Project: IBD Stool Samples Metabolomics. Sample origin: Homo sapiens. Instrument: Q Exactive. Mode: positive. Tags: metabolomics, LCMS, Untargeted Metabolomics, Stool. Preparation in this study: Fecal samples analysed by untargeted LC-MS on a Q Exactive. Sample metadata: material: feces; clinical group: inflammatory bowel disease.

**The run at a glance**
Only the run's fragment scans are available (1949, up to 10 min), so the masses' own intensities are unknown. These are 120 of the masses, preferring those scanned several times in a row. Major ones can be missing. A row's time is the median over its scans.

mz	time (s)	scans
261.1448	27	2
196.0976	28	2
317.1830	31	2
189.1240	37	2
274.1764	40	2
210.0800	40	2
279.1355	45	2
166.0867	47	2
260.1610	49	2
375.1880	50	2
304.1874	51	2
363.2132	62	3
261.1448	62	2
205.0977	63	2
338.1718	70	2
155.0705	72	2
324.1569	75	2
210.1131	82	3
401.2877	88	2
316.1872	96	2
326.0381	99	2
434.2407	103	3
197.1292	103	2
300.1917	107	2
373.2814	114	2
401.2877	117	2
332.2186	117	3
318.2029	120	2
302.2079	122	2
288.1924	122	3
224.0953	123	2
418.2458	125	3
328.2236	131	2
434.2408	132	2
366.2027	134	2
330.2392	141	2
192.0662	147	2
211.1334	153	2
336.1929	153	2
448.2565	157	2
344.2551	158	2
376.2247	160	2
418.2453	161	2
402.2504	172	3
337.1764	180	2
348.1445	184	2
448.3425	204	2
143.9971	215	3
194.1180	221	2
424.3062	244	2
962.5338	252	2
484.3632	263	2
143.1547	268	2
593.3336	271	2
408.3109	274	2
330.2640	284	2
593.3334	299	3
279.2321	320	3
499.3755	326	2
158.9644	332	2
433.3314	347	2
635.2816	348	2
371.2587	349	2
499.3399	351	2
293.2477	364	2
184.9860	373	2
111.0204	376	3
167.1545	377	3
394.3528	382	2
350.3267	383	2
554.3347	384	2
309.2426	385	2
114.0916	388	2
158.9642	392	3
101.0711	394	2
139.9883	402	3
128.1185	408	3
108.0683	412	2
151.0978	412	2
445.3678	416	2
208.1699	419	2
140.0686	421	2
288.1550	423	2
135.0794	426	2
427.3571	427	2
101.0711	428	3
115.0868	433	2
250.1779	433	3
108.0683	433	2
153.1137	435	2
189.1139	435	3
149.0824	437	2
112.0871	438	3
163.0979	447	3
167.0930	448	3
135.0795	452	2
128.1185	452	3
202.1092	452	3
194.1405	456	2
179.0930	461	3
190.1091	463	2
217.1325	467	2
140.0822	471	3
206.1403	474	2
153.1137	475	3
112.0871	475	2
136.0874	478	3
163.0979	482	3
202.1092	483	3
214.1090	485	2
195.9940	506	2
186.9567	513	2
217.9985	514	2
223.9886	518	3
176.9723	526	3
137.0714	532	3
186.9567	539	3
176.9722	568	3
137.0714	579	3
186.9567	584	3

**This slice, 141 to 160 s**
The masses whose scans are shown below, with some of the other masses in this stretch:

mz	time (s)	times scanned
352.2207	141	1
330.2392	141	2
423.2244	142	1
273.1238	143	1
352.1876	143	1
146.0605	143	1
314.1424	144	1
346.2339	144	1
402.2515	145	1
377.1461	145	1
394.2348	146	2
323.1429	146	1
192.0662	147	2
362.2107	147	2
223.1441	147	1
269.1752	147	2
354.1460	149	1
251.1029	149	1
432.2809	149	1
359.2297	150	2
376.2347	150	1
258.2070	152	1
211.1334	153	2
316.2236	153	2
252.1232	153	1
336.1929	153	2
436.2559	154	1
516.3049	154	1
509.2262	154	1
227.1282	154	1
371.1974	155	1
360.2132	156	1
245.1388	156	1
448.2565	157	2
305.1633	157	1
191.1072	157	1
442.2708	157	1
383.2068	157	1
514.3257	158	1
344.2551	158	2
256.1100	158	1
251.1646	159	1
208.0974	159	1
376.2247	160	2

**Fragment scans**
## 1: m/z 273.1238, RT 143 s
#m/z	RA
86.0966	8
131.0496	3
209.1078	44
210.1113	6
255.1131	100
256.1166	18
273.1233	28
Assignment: Likely formula C15H16N2O3 ([M+H]+, ion C15H17N2O3+). Likely class: Carboxylic acids and derivatives.
Assigned peaks:
86.0966 = C5H12N+ (C10H5NO3 lost)
209.1078 = C14H13N2+ (CH2O2 + H2O lost)
255.1131 = C15H15N2O2+ (H2O lost)
273.1233 = precursor

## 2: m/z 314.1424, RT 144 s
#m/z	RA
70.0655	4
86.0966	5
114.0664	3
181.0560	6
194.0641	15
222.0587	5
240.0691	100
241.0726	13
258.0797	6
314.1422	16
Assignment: Likely formula C15H23NO4S ([M+H]+, ion C15H24NO4S+).
Assigned peaks:
86.0966 = C5H12N+
194.0641 = C10H12NOS+ (C5H12O3 lost)
240.0691 = C11H14NO3S+ (C4H10O lost)
258.0797 = C11H16NO4S+ (C4H8 lost)
314.1422 = precursor

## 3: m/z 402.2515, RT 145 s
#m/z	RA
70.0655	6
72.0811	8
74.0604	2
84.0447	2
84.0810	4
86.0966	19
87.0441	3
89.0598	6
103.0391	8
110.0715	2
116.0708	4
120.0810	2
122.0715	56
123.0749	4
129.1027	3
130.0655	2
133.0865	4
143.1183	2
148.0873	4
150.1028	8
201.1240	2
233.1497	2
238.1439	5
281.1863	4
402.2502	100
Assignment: Likely formula C21H31N5O3 ([M+H]+, ion C21H32N5O3+).
Assigned peaks:
70.0655 = C4H8N+
72.0811 = C4H10N+
84.0810 = C5H10N+
86.0966 = C5H12N+
87.0441 = C4H7O2+
103.0391 = C4H7O3+
116.0708 = C5H10NO2+
120.0810 = C8H10N+
122.0715 = C6H8N3+
129.1027 = C6H13N2O+
143.1183 = C7H15N2O+
148.0873 = C8H10N3+
150.1028 = C8H12N3+
238.1439 = C13H20NO3+ (C8H12N4 lost)
281.1863 = C15H25N2O3+ (C6H7N3 lost)
402.2502 = precursor
Possible structures for C21H31N5O3 [M+H]+ (probability):
0.45 6-hydroxy buspirone, O=C1CC2(CCCC2)C(O)C(=O)N1CCCCN1CCN(c2ncccn2)CC1
0.10 O=C1CC2(CCC(O)C2)CC(=O)N1CCCCN1CCN(c2ncccn2)CC1
0.03 O=C(O)C1C2CCC(C2)C1C(=O)NCCCCN1CCN(c2ncccn2)CC1
0.42 something else

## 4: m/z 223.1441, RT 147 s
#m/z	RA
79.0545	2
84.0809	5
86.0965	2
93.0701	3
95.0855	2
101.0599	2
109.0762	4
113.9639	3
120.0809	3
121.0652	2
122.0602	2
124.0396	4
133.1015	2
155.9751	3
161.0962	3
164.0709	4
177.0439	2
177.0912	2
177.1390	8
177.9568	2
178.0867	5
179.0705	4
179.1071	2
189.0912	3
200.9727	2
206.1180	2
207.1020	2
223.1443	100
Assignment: Composition C12H19N2O2+; not identified further. A better scan would help confirm this.
Assigned peaks:
79.0545 = C6H7+ (C6H12N2O2 lost)
84.0809 = C5H10N+ (C7H9NO2 lost)
86.0965 = C5H12N+ (C7H7NO2 lost)
93.0701 = C7H9+ (C5H10N2O2 lost)
95.0855 = C7H11+ (C5H8N2O2 lost)
101.0599 = C5H9O2+ (C7H10N2 lost)
109.0762 = C6H9N2+ (C6H10O2 lost)
120.0809 = C8H10N+ (C4H9NO2 lost)
121.0652 = C8H9O+ (C4H10N2O lost)
122.0602 = C7H8NO+ (C5H11NO lost)
124.0396 = C6H6NO2+ (C6H13N lost)
133.1015 = C10H13+ (C2H6N2O2 lost)
161.0962 = C11H13O+ (CH6N2O lost)
164.0709 = C9H10NO2+ (C3H9N lost)
177.0912 = C11H13O2+ (CH6N2 lost)
177.1390 = C11H17N2+ (CH2O2 lost)
178.0867 = C10H12NO2+ (C2H7N lost)
179.1071 = C11H15O2+ (CH4N2 lost)
206.1180 = C12H16NO2+ (NH3 lost)
223.1443 = precursor

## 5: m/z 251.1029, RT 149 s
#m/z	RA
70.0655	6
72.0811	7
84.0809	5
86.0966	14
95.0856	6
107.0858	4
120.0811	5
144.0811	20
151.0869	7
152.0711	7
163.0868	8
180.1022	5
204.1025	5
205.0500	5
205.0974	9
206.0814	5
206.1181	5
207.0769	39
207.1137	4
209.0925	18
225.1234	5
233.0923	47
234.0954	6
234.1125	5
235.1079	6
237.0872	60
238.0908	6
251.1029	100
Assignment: Composition C12H15N2O4+; not identified further.
Assigned peaks:
70.0655 = C4H8N+ (C8H7NO4 lost)
72.0811 = C4H10N+ (C8H5NO4 lost)
84.0809 = C5H10N+ (C7H5NO4 lost)
95.0856 = C7H11+ (C5H4N2O4 lost)
107.0858 = C8H11+ (C4H4N2O4 lost)
120.0811 = C8H10N+ (C4H5NO4 lost)
144.0811 = C10H10N+ (C2H5NO4 lost)
151.0869 = C8H11N2O+ (C4H4O3 lost)
152.0711 = C8H10NO2+ (C4H5NO2 lost)
163.0868 = C9H11N2O+ (C3H4O3 lost)
180.1022 = C10H14NO2+ (C2HNO2 lost)
205.0500 = C11H9O4+ (CH6N2 lost)
205.0974 = C11H13N2O2+ (CH2O2 lost)
206.0814 = C11H12NO3+ (CH3NO lost)
207.0769 = C10H11N2O3+ (C2H4O lost)
207.1137 = C11H15N2O2+ (CO2 lost)
209.0925 = C10H13N2O3+ (C2H2O lost)
233.0923 = C12H13N2O3+ (H2O lost)
237.0872 = C11H13N2O4+ (CH2 lost)
251.1029 = precursor

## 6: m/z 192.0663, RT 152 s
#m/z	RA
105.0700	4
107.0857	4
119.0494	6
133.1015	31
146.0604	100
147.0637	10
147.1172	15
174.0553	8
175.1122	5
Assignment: Composition C10H10NO3+; not identified further. May be an in-source fragment.
Assigned peaks:
105.0700 = C8H9+ (C2HNO3 lost)
119.0494 = C8H7O+ (C2H3NO2 lost)
146.0604 = C9H8NO+ (CH2O2 lost)
174.0553 = C10H8NO2+ (H2O lost)

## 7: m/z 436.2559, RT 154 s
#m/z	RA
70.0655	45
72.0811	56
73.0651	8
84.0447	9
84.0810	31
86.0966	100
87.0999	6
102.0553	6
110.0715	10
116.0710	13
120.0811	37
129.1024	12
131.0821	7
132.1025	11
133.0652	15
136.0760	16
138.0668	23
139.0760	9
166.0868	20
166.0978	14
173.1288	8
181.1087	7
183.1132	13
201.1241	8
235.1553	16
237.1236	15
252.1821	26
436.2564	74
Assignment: Best ion formula, uncertain: C21H34N5O5+.
Assigned peaks:
70.0655 = C4H8N+
72.0811 = C4H10N+
73.0651 = C4H9O+
84.0447 = C4H6NO+
84.0810 = C5H10N+
86.0966 = C5H12N+
102.0553 = C4H8NO2+
110.0715 = C5H8N3+
116.0710 = C5H10NO2+
120.0811 = C8H10N+
129.1024 = C6H13N2O+
131.0821 = C5H11N2O2+
132.1025 = C6H14NO2+
133.0652 = C9H9O+
136.0760 = C8H10NO+
138.0668 = C6H8N3O+
139.0760 = C8H11O2+
166.0868 = C9H12NO2+
166.0978 = C8H12N3O+
173.1288 = C8H17N2O2+
181.1087 = C8H13N4O+
183.1132 = C9H15N2O2+
201.1241 = C9H17N2O3+
237.1236 = C12H17N2O3+ (C9H17N3O2 lost)
252.1821 = C12H22N5O+ (C9H12O4 lost)
436.2564 = precursor

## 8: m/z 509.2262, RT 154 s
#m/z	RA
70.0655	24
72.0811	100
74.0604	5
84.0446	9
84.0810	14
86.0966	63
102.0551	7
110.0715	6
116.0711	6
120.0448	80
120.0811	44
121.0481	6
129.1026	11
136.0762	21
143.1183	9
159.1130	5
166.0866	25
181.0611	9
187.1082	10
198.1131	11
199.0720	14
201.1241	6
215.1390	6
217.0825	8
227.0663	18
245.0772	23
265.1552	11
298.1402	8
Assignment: Likely formula C23H32N4O9 ([M+H]+, ion C23H33N4O9+). Likely class: Polypeptides.
Assigned peaks:
70.0655 = C4H8N+
72.0811 = C4H10N+
74.0604 = C3H8NO+
84.0446 = C4H6NO+
84.0810 = C5H10N+
86.0966 = C5H12N+
102.0551 = C4H8NO2+
110.0715 = C5H8N3+
116.0711 = C5H10NO2+
120.0448 = C7H6NO+
120.0811 = C8H10N+
129.1026 = C6H13N2O+
136.0762 = C8H10NO+
143.1183 = C7H15N2O+
159.1130 = C7H15N2O2+
166.0866 = C9H12NO2+
181.0611 = C8H9N2O3+
187.1082 = C8H15N2O3+
198.1131 = C10H16NO3+
199.0720 = C8H11N2O4+
201.1241 = C9H17N2O3+
215.1390 = C10H19N2O3+
217.0825 = C8H13N2O5+
227.0663 = C9H11N2O5+
245.0772 = C9H13N2O6+
265.1552 = C14H21N2O3+
298.1402 = C13H20N3O5+
Possible structures for C23H32N4O9 [M+H]+ (probability):
0.17 CC(C)C(NC(=O)C(CC(=O)O)NC(=O)C(N)CCC(=O)O)C(=O)NC(Cc1ccccc1)C(=O)O (in silico)
0.83 something else

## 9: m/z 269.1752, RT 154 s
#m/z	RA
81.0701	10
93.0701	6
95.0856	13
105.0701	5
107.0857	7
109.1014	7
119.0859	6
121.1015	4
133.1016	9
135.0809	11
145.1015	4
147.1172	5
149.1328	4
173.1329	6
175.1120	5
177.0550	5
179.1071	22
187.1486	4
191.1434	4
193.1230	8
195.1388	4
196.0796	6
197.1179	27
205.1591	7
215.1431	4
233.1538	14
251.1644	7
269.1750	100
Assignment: Precursor ion composition C15H25O4+; no structure assigned.
Assigned peaks:
81.0701 = C6H9+ (C9H16O4 lost)
93.0701 = C7H9+ (C8H16O4 lost)
95.0856 = C7H11+ (C8H14O4 lost)
105.0701 = C8H9+ (C7H16O4 lost)
107.0857 = C8H11+ (C7H14O4 lost)
109.1014 = C8H13+ (C7H12O4 lost)
119.0859 = C9H11+ (C6H14O4 lost)
121.1015 = C9H13+ (C6H12O4 lost)
133.1016 = C10H13+ (C5H12O4 lost)
135.0809 = C9H11O+ (C6H14O3 lost)
145.1015 = C11H13+
147.1172 = C11H15+ (C4H10O4 lost)
149.1328 = C11H17+ (C4H8O4 lost)
173.1329 = C13H17+
175.1120 = C12H15O+
179.1071 = C11H15O2+ (C4H10O2 lost)
187.1486 = C14H19+
191.1434 = C13H19O+ (C2H6O3 lost)
193.1230 = C12H17O2+ (C3H8O2 lost)
195.1388 = C12H19O2+ (C3H6O2 lost)
197.1179 = C11H17O3+ (C4H8O lost)
205.1591 = C14H21O+ (CH2O2 + H2O lost)
215.1431 = C15H19O+ (3 H2O lost)
233.1538 = C15H21O2+ (2 H2O lost)
251.1644 = C15H23O3+ (H2O lost)
269.1750 = precursor

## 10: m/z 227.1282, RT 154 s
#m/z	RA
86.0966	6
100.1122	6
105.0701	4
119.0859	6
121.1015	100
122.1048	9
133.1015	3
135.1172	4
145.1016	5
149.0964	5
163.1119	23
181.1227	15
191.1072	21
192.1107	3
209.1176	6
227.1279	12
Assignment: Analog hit: 2-Methyl-3-methoxy-4-phenylbutyric acid | COC(Cc1ccccc1)C(C)C(=O)O | [M+H]+ | delta +18.0106 | +H2O. Ion formula C12H19O4+. The link is tentative.
Assigned peaks:
105.0701 = C8H9+ (C4H10O4 lost)
119.0859 = C9H11+ (C3H8O4 lost)
121.1015 = C9H13+ (C3H6O4 lost)
135.1172 = C10H15+ (C2H4O4 lost)
145.1016 = C11H13+
149.0964 = C10H13O+ (C2H6O3 lost)
163.1119 = C11H15O+ (CH2O2 + H2O lost)
181.1227 = C11H17O2+ (CH2O2 lost)
191.1072 = C12H15O2+ (2 H2O lost)
209.1176 = C12H17O3+ (H2O lost)
227.1279 = precursor

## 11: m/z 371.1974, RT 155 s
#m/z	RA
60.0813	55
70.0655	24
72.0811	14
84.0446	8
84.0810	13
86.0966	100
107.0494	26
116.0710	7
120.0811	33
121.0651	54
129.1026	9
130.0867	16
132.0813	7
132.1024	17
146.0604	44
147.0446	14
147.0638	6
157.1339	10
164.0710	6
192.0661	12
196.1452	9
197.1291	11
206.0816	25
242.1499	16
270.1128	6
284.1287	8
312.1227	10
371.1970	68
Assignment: Likely formula C21H27N2O4 ([M]+, ion C21H27N2O4+). Likely class: Carboxylic acids and derivatives.
Assigned peaks:
60.0813 = C3H10N+
70.0655 = C4H8N+
72.0811 = C4H10N+
84.0446 = C4H6NO+
84.0810 = C5H10N+
86.0966 = C5H12N+
107.0494 = C7H7O+
116.0710 = C5H10NO2+
120.0811 = C8H10N+
121.0651 = C8H9O+
129.1026 = C6H13N2O+
130.0867 = C6H12NO2+
132.0813 = C9H10N+
132.1024 = C6H14NO2+
146.0604 = C9H8NO+
147.0446 = C9H7O2+
157.1339 = C8H17N2O+
164.0710 = C9H10NO2+
192.0661 = C10H10NO3+ (C11H17NO lost)
197.1291 = C10H17N2O2+ (C11H10O2 lost)
206.0816 = C11H12NO3+ (C10H15NO lost)
270.1128 = C16H16NO3+ (C5H11NO lost)
284.1287 = C17H18NO3+ (C4H9NO lost)
312.1227 = C18H18NO4+ (C3H9N lost)
371.1970 = precursor
Possible structures for C21H27N2O4 [M]+ (probability):
0.22 C[N+](C)(C)C(Cc1ccc(O)cc1)C(=O)NC(Cc1ccccc1)C(=O)O (in silico)
0.78 something else

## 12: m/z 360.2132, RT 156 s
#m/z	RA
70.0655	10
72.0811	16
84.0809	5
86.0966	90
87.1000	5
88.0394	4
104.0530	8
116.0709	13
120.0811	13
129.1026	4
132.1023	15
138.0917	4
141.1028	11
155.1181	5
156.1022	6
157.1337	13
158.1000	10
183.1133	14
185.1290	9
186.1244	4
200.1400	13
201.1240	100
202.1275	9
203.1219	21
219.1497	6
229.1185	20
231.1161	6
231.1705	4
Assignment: Likely formula C16H29N3O6 ([M+H]+, ion C16H30N3O6+). Likely class: Polypeptides.
Assigned peaks:
70.0655 = C4H8N+
72.0811 = C4H10N+
84.0809 = C5H10N+
86.0966 = C5H12N+
116.0709 = C5H10NO2+
120.0811 = C8H10N+
129.1026 = C6H13N2O+
132.1023 = C6H14NO2+
138.0917 = C8H12NO+
141.1028 = C7H13N2O+
155.1181 = C8H15N2O+
156.1022 = C8H14NO2+
157.1337 = C8H17N2O+
183.1133 = C9H15N2O2+ (C7H15NO4 lost)
185.1290 = C9H17N2O2+ (C7H13NO4 lost)
186.1244 = C8H16N3O2+ (C8H14O4 lost)
200.1400 = C9H18N3O2+ (C7H12O4 lost)
201.1240 = C9H17N2O3+ (C7H13NO3 lost)
219.1497 = C13H19N2O+
229.1185 = C10H17N2O4+ (C6H13NO2 lost)
231.1705 = C11H23N2O3+ (C5H7NO3 lost)
Possible structures for C16H29N3O6 [M+H]+ (probability):
0.11 Asp-Ile-Ile, CCC(C)C(NC(=O)C(NC(=O)C(N)CC(=O)O)C(C)CC)C(=O)O
0.08 Asp-Leu-Ile, CCC(C)C(NC(=O)C(CC(C)C)NC(=O)C(N)CC(=O)O)C(=O)O
0.07 Asp-Leu-Leu, CC(C)CC(NC(=O)C(CC(C)C)NC(=O)C(N)CC(=O)O)C(=O)O
0.07 Asp-Ile-Leu, CCC(C)C(NC(=O)C(N)CC(=O)O)C(=O)NC(CC(C)C)C(=O)O
0.67 something else

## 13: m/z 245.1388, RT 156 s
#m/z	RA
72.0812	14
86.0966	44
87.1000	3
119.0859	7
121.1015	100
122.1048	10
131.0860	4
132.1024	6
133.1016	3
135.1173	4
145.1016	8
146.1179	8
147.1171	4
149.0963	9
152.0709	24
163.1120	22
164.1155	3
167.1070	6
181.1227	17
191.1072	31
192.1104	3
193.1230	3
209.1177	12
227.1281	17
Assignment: Losses from the precursor: H2O to 227.1281, 2 H2O to 209.1177, 3 H2O to 191.1072, CH2O2 + H2O to 181.1227. By mass alone: 121.1015 C9H13+, 86.0966 C5H12N+, 72.0812 C4H10N+. Possible markers: 86.0966 (leucine or isoleucine immonium). No formula scored well. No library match.

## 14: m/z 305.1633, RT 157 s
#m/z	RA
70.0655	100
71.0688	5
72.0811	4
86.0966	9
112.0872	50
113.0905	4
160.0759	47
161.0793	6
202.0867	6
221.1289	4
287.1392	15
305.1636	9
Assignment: By mass alone: 112.0872 C5H10N3+, 86.0966 C5H12N+, 70.0655 C4H8N+. Possible markers: 70.0655 (proline immonium). No formula scored well. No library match.

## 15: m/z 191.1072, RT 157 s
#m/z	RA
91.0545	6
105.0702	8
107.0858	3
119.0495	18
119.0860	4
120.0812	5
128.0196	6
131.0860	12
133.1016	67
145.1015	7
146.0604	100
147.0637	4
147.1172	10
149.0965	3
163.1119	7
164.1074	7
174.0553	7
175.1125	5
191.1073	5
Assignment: Composition C12H15O2+; not identified further. A better scan would help confirm this.
Assigned peaks:
91.0545 = C7H7+ (C5H8O2 lost)
105.0702 = C8H9+ (C4H6O2 lost)
119.0495 = C8H7O+ (C4H8O lost)
131.0860 = C10H11+ (C2H4O2 lost)
133.1016 = C10H13+ (C2H2O2 lost)
145.1015 = C11H13+ (CH2O2 lost)
147.1172 = C11H15+ (CO2 lost)
163.1119 = C11H15O+ (CO lost)
191.1073 = precursor

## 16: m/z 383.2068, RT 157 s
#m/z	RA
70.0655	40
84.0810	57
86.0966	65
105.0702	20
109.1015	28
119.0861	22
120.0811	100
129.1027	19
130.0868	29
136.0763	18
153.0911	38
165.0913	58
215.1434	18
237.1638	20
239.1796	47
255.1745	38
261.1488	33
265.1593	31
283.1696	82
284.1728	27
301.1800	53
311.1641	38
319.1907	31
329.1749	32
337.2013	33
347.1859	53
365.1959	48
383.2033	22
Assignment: Losses from the precursor: H2O to 365.1959, 2 H2O to 347.1859, CH2O2 to 337.2013, 3 H2O to 329.1749. By mass alone: 136.0763 C8H10NO+, 130.0868 C6H12NO2+, 129.1027 C6H13N2O+, 120.0811 C8H10N+, 119.0861 C9H11+, 109.1015 C8H13+, 105.0702 C8H9+, 86.0966 C5H12N+, 84.0810 C5H10N+, 70.0655 C4H8N+. Possible markers: 136.0763 (tyrosine immonium), 120.0811 (phenylalanine immonium), 86.0966 (leucine or isoleucine immonium). No formula scored well. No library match.

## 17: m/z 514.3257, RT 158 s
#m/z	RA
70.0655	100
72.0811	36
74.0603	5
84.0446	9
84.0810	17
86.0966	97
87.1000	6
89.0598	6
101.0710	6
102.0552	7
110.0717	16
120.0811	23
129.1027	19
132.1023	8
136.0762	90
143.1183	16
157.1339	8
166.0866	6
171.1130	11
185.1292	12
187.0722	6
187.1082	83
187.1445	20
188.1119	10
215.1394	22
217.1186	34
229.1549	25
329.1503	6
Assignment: By mass alone: 171.1130 C8H15N2O2+, 157.1339 C8H17N2O+, 143.1183 C7H15N2O+, 136.0762 C8H10NO+, 132.1023 C6H14NO2+, 129.1027 C6H13N2O+, 120.0811 C8H10N+, 110.0717 C5H8N3+, 102.0552 C4H8NO2+, 101.0710 C4H9N2O+, 89.0598 C4H9O2+, 86.0966 C5H12N+, 84.0810 C5H10N+, 84.0446 C4H6NO+, 74.0603 C3H8NO+, 72.0811 C4H10N+, 70.0655 C4H8N+. Possible markers: 136.0762 (tyrosine immonium), 120.0811 (phenylalanine immonium), 110.0717 (histidine immonium). Ranked ion formulas (unconfirmed): C27H45N3NaO5+, score 0.09. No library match.

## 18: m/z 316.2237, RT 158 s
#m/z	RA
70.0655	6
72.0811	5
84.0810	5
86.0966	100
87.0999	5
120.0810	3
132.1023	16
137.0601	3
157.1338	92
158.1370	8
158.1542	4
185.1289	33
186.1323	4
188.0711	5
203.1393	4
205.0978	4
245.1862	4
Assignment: Likely formula C15H29N3O4 ([M+H]+, ion C15H30N3O4+).
Assigned peaks:
70.0655 = C4H8N+
72.0811 = C4H10N+
84.0810 = C5H10N+
86.0966 = C5H12N+
132.1023 = C6H14NO2+ (C9H16N2O2 lost)
157.1338 = C8H17N2O+ (C7H13NO3 lost)
158.1542 = C9H20NO+ (C6H10N2O3 lost)
185.1289 = C9H17N2O2+ (C6H13NO2 lost)
Possible structures for C15H29N3O4 [M+H]+ (probability):
0.08 Ala-Ile-Ile, CCC(C)C(NC(=O)C(NC(=O)C(C)N)C(C)CC)C(=O)O
0.06 Ala-Ile-Leu, CCC(C)C(NC(=O)C(C)N)C(=O)NC(CC(C)C)C(=O)O
0.05 Ala-Leu-Ile, CCC(C)C(NC(=O)C(CC(C)C)NC(=O)C(C)N)C(=O)O
0.03 Ala-Leu-Leu, CC(C)CC(NC(=O)C(CC(C)C)NC(=O)C(C)N)C(=O)O
0.78 something else

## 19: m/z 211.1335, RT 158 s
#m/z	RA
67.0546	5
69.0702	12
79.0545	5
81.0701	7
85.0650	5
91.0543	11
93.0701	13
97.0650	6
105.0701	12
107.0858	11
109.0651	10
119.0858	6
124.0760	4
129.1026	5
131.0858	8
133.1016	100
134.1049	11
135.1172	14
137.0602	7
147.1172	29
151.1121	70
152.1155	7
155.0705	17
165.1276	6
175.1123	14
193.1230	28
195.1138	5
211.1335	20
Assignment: Level 2: Jasmonic acid | C12H18O3 | [M+H]+ | CCC=CCC1C(=O)CCC1CC(=O)O Isomers are not excluded. Compound class: Lipids and lipid-like molecules > Fatty Acyls.
Assigned peaks:
67.0546 = C5H7+ (C7H12O3 lost)
69.0702 = C5H9+ from *CC=CCC
79.0545 = C6H7+ (C6H12O3 lost)
81.0701 = C6H9+ (C6H10O3 lost)
85.0650 = C5H9O+ (C7H10O2 lost)
91.0543 = C7H7+ (C5H12O3 lost)
93.0701 = C7H9+ (C5H10O3 lost)
97.0650 = C6H9O+ (C6H10O2 lost)
105.0701 = C8H9+ (C4H10O3 lost)
107.0858 = C8H11+ (C4H8O3 lost)
109.0651 = C7H9O+ (C5H10O2 lost)
119.0858 = C9H11+ (C3H8O3 lost)
131.0858 = C10H11+
133.1016 = C10H13+ (C2H6O3 lost)
137.0602 = C8H9O2+ (C4H10O lost)
147.1172 = C11H15+ (CH2O2 + H2O lost)
151.1121 = C10H15O+ from *C1CCC(=O)C1CC=CCC
155.0705 = C8H11O3+ from *CC1C(=O)CCC1CC(=O)O
165.1276 = C11H17O+ (CH2O2 lost)
175.1123 = C12H15O+ (2 H2O lost)
193.1230 = C12H17O2+ (H2O lost)
211.1335 = precursor

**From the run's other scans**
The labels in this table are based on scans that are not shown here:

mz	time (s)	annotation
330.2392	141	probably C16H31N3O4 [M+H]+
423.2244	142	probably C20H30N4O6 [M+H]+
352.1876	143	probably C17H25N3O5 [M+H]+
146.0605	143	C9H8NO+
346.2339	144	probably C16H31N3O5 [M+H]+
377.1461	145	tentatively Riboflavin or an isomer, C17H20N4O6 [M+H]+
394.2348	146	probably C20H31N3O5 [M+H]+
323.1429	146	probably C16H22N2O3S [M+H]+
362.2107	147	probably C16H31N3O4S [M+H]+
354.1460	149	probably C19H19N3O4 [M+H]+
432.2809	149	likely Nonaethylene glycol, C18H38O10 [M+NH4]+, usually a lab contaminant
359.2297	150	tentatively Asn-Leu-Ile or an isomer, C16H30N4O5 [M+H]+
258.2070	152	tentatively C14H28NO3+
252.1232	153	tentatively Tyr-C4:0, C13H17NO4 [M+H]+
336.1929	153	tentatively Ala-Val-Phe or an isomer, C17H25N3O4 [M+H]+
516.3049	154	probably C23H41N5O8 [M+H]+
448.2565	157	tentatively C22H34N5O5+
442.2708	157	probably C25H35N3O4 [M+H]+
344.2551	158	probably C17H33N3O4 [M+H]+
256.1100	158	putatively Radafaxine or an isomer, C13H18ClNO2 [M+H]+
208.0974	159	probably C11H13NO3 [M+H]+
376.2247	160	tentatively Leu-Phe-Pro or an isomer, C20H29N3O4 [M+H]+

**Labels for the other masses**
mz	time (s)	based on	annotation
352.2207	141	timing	probably [M+Na]+ of the molecule that gives 330.2392 (C16H31N3O4)
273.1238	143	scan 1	probably C15H16N2O3 [M+H]+
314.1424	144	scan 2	probably C15H23NO4S [M+H]+
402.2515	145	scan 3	probably C21H31N5O3 [M+H]+
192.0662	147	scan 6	C10H10NO3+
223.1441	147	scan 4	probably C12H19N2O2+
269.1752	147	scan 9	C15H25O4+
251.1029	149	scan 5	C12H15N2O4+
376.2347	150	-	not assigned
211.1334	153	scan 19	putatively Jasmonic acid, C12H18O3 [M+H]+
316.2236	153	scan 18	probably C15H29N3O4 [M+H]+
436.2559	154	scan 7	tentatively C21H34N5O5+
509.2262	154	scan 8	probably C23H32N4O9 [M+H]+
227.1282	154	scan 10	C12H19O4+
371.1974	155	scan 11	probably C21H27N2O4 [M]+
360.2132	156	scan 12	probably C16H29N3O6 [M+H]+
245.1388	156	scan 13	not assigned
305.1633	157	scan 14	not assigned
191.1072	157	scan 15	probably C12H15O2+
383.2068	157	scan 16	not assigned
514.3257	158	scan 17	not assigned
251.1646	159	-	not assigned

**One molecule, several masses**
- At 141 s, 2 masses probably come from one molecule, C16H31N3O4: 330.2392 [M+H]+ and 352.2207 [M+Na]+.